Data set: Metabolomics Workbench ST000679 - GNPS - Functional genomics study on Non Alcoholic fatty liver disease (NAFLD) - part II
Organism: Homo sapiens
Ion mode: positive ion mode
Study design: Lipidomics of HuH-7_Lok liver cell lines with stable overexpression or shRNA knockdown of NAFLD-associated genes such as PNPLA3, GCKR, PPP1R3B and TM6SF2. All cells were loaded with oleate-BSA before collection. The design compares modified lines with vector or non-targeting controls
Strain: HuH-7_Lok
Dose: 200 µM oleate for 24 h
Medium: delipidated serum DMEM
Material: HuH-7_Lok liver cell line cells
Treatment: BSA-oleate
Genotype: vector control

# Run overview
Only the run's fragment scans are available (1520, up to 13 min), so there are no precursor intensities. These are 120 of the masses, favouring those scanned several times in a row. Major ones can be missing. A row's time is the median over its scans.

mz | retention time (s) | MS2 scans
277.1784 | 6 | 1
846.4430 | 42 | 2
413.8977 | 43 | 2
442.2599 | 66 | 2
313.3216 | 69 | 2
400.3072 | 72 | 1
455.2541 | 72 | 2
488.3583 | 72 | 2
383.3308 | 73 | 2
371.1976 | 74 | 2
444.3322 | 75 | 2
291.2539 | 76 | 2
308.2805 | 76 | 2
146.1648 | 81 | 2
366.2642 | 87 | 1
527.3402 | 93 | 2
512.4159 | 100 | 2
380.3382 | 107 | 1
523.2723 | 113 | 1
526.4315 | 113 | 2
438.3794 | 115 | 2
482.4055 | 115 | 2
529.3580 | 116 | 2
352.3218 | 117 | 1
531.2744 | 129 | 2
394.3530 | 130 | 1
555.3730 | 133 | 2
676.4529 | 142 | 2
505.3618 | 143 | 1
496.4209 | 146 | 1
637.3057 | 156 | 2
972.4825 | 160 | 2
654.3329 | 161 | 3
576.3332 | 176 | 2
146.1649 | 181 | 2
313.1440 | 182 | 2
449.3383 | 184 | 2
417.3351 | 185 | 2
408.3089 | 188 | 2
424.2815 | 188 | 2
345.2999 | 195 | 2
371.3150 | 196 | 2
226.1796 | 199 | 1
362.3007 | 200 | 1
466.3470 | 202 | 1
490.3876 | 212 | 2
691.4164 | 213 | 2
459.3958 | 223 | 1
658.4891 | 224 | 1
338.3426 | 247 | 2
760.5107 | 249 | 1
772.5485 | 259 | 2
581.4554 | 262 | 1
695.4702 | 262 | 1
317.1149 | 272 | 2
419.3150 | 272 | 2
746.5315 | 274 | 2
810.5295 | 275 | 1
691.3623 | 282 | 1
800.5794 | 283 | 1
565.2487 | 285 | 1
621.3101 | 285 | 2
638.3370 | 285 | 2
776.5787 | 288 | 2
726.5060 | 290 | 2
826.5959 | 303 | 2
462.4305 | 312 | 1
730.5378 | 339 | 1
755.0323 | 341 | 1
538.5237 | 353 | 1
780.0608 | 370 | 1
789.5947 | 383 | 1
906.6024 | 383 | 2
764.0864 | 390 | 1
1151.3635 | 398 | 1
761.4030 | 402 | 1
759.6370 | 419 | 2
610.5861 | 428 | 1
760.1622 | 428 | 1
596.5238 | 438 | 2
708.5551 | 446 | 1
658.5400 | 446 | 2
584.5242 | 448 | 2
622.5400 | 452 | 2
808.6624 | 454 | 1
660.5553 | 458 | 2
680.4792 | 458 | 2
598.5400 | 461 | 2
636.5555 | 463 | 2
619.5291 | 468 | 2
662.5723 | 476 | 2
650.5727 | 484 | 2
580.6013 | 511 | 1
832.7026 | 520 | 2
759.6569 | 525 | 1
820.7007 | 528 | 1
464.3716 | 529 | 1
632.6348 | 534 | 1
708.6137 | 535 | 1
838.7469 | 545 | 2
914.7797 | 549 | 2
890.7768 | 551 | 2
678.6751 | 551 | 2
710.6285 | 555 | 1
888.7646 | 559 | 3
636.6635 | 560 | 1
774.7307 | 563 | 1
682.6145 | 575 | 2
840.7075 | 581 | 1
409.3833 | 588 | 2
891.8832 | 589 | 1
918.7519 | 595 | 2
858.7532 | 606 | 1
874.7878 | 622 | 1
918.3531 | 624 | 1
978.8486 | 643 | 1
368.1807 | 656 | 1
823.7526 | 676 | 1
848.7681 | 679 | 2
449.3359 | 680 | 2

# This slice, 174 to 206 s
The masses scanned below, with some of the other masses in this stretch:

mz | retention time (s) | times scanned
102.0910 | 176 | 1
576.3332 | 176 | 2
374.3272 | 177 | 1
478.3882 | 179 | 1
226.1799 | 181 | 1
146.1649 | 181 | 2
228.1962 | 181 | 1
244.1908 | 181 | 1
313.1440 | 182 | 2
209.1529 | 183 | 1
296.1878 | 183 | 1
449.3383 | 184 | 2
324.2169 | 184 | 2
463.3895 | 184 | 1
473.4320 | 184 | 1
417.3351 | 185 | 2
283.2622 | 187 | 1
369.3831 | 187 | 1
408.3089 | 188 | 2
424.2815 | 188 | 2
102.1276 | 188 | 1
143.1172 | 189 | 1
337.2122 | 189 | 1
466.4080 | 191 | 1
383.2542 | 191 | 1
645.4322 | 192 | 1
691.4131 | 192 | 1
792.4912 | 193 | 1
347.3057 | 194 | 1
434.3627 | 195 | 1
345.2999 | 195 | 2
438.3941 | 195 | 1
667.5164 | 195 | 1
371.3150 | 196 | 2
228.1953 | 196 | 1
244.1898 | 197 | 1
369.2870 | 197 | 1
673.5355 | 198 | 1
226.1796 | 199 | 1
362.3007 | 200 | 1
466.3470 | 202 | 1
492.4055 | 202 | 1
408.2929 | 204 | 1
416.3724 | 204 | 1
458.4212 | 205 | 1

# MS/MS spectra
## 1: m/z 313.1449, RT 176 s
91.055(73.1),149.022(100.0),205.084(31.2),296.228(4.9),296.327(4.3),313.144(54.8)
[M+H]+ of C19H20O4; probably Benzyl butyl phthalate, CCCCOC(=O)c1ccccc1C(=O)OCc1ccccc1 or a near isomer. (p = 0.73). Likely class: Benzene and substituted derivatives. A better scan would help confirm this.
Assigned peaks:
- 91.055 C7H7+
- 149.022 C8H5O3+
- 313.144 C19H21O4+ precursor

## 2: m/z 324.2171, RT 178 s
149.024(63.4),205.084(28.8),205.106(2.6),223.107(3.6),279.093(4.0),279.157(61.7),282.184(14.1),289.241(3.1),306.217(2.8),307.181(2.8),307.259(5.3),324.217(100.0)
Tentative composition C18H30NO4+. A better scan would help confirm this.

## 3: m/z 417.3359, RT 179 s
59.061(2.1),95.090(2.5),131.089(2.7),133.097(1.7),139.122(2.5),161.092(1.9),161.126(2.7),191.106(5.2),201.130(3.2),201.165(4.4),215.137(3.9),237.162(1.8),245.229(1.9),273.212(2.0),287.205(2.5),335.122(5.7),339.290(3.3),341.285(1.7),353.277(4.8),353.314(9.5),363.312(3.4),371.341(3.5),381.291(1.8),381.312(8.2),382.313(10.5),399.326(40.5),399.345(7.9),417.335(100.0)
Composition C27H45O3+; not identified further.

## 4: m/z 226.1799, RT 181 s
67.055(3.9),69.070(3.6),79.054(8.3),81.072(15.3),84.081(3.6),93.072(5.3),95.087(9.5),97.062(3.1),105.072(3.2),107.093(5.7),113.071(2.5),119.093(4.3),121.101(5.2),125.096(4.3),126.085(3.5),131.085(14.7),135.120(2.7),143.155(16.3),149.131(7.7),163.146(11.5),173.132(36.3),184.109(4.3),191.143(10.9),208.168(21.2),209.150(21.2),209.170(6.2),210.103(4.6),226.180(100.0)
Composition C13H24NO2+; not identified further.

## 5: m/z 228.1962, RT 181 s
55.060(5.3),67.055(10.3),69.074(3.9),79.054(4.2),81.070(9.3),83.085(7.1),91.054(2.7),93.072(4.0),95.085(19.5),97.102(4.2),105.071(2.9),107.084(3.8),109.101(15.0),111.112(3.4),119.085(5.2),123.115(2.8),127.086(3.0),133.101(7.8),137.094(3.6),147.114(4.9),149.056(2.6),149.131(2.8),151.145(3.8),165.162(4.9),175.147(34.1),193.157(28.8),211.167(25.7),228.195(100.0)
Composition C13H26NO2+; not identified further. (p = 1.00). Likely class: Fatty Acyls.
Assigned peaks:
- 67.055 C5H7+
- 79.054 C6H7+
- 81.070 C6H9+
- 83.085 C6H11+
- 91.054 C7H7+
- 95.085 C7H11+
- 97.102 C7H13+
- 105.071 C8H9+
- 109.101 C8H13+
- 119.085 C9H11+
- 133.101 C10H13+
- 193.157 C13H21O+ loss of H2O + NH3
- 228.195 C13H26NO2+ precursor

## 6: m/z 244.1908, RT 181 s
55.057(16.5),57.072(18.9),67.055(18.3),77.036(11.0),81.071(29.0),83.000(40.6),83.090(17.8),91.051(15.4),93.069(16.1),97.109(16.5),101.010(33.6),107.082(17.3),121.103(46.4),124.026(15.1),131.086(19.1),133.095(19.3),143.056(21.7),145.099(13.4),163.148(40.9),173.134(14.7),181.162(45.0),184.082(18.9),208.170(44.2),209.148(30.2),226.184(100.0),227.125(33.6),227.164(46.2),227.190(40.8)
Losses from the precursor: NH3 to 227.164, 2 H2O to 208.170. Fragments with one fitting formula: 81.071 C6H9+, 67.055 C5H7+.

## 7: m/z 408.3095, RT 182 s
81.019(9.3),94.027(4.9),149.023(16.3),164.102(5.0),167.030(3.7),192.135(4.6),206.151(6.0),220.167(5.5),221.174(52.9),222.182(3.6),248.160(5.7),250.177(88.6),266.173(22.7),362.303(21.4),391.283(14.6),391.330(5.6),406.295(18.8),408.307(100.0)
Losses from the precursor: NH3 to 391.283, CH2O2 to 362.303.

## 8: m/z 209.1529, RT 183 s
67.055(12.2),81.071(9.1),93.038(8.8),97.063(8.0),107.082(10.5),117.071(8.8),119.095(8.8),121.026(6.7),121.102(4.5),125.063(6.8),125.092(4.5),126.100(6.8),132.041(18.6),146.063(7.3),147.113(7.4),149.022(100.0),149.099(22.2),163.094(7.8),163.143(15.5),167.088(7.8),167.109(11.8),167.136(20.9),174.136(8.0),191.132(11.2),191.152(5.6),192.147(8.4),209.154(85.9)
Composition C13H21O2+; not identified further. A better scan would help confirm this. Some main peaks are unassigned, so the spectrum may be mixed.

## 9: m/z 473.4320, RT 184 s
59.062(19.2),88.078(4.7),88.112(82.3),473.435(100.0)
Fragments with one fitting formula: 88.112 C5H14N+. Tentative formulas, best first: C27H57N2O4+, score 0.20.

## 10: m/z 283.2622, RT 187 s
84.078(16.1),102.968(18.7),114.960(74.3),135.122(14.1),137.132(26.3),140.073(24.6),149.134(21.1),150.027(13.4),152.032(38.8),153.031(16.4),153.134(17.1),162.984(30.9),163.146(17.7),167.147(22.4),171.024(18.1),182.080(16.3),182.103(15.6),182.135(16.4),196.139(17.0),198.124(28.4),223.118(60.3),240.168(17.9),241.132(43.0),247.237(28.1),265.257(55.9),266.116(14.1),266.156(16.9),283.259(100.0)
Unassigned.

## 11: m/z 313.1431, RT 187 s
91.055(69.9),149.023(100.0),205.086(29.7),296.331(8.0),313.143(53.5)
[M+H]+ of C19H20O4: Benzyl butyl phthalate, CCCCOC(=O)c1ccccc1C(=O)OCc1ccccc1, or an isomer much like it. (p = 0.93). Likely class: Benzene and substituted derivatives.
Chance of each structure for C19H20O4 [M+H]+:
- Benzyl butyl phthalate, CCCCOC(=O)c1ccccc1C(=O)OCc1ccccc1 0.41
- not listed 0.59
Assigned peaks:
- 91.055 C7H7+
- 149.023 C8H5O3+
- 205.086 C12H13O3+
- 313.143 C19H21O4+ precursor

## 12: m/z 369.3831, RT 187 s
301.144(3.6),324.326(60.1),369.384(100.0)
Losses from the precursor: C2H7N to 324.326. Tentative formulas, best first: C23H49N2O+, score 0.34.

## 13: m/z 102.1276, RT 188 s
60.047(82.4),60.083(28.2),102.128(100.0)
Tentative composition C6H16N+.

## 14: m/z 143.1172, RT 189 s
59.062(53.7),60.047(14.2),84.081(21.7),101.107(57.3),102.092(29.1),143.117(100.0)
Composition C7H15N2O+; not identified further. (p = 0.97).
Assigned peaks:
- 84.081 C5H10N+ loss of C2H5NO
- 101.107 C5H13N2+ loss of C2H2O
- 102.092 C5H12NO+ loss of C2H3N
- 143.117 C7H15N2O+ precursor

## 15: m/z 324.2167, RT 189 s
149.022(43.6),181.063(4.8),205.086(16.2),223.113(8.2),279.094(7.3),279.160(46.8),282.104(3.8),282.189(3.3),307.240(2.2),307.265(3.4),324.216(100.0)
Tentative composition C18H30NO4+. The call may need more than this one scan.

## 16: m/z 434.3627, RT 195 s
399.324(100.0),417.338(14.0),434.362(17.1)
Ion C27H48NO3+, likely [M+NH4]+ of C27H44O3; structure open. (p = 0.87). Likely class: Steroids and steroid derivatives.
Assigned peaks:
- 399.324 C27H43O2+ loss of H2O + NH3
- 417.338 C27H45O3+ loss of NH3
- 434.362 C27H48NO3+ precursor

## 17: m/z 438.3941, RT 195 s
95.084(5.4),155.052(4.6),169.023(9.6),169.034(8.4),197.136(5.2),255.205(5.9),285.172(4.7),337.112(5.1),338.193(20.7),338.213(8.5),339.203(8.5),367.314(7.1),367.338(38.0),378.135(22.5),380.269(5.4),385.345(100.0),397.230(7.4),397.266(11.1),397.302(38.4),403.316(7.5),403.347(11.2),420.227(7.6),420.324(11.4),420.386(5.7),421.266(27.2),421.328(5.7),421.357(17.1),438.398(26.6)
Tentative composition C27H52NO3+.

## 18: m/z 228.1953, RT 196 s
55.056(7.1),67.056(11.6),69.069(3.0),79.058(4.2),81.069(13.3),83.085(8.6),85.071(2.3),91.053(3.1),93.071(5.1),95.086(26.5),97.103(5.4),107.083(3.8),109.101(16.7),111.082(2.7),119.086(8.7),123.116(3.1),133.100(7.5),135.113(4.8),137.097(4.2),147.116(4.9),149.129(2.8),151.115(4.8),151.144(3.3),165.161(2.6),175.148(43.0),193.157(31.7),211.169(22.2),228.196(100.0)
Composition C13H26NO2+; not identified further. (p = 1.00). Likely class: Fatty Acyls.
Assigned peaks:
- 69.069 C5H9+
- 81.069 C6H9+
- 83.085 C6H11+
- 95.086 C7H11+
- 109.101 C8H13+
- 119.086 C9H11+
- 123.116 C9H15+
- 147.116 C11H15+
- 175.148 C13H19+ loss of 2 H2O + NH3
- 211.169 C13H23O2+ loss of NH3
- 228.196 C13H26NO2+ precursor

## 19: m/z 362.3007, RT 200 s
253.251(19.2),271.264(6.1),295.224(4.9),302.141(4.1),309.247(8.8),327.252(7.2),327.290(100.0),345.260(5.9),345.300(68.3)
Tentative formulas, best first: C18H40N3O4+, score 0.15.

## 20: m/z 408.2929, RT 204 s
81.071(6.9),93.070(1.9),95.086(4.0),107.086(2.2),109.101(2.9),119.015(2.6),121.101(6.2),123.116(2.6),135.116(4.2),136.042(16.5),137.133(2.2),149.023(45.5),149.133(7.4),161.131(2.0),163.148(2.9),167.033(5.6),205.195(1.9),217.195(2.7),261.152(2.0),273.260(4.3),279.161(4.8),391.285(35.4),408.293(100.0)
Ion C24H42NO2S+, likely [M+H]+ of C24H41NO2S; structure open.

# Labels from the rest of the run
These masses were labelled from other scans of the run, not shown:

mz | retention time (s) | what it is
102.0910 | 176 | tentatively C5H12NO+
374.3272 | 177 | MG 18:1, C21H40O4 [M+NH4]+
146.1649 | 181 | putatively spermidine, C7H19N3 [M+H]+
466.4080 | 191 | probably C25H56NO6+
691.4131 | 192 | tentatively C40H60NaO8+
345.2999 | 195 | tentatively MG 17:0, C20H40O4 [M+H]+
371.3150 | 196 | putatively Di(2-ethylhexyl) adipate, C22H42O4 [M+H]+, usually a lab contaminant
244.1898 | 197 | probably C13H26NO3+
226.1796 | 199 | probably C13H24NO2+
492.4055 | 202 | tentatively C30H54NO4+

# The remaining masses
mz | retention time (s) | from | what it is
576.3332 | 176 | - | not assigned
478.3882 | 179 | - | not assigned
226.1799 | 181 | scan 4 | probably C13H24NO2+
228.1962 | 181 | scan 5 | C13H26NO2+
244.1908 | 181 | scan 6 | not assigned
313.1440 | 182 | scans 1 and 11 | likely Benzyl butyl phthalate or an isomer, C19H20O4 [M+H]+, usually a lab contaminant
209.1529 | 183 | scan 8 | probably C13H21O2+ (the spectrum may be mixed)
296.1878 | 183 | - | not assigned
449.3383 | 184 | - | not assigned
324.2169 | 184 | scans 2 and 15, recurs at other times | tentatively C18H30NO4+ (perhaps background, or a peak's tail)
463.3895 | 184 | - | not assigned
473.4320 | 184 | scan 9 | not assigned
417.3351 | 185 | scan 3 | probably C27H45O3+
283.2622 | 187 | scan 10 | not assigned
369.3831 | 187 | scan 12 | not assigned
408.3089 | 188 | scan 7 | not assigned
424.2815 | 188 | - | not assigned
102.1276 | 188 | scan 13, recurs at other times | tentatively C6H16N+ (perhaps background, or a peak's tail)
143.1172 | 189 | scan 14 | C7H15N2O+
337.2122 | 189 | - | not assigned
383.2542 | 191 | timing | probably [M+K]+ of the molecule that gives 345.2999 (tentatively MG 17:0)
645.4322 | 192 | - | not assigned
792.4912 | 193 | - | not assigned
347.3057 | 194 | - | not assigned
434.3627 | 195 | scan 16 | probably C27H44O3 [M+NH4]+
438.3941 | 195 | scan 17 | tentatively C27H52NO3+
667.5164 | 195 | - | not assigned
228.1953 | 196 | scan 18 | C13H26NO2+
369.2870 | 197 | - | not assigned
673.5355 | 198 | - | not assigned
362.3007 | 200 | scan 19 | not assigned
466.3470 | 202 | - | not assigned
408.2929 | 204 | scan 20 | probably C24H41NO2S [M+H]+
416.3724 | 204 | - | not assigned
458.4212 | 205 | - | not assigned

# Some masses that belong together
- At 195 s, 2 masses probably come from one molecule, tentatively MG 17:0 (C20H40O4): 345.2999 [M+H]+ and 383.2542 [M+K]+.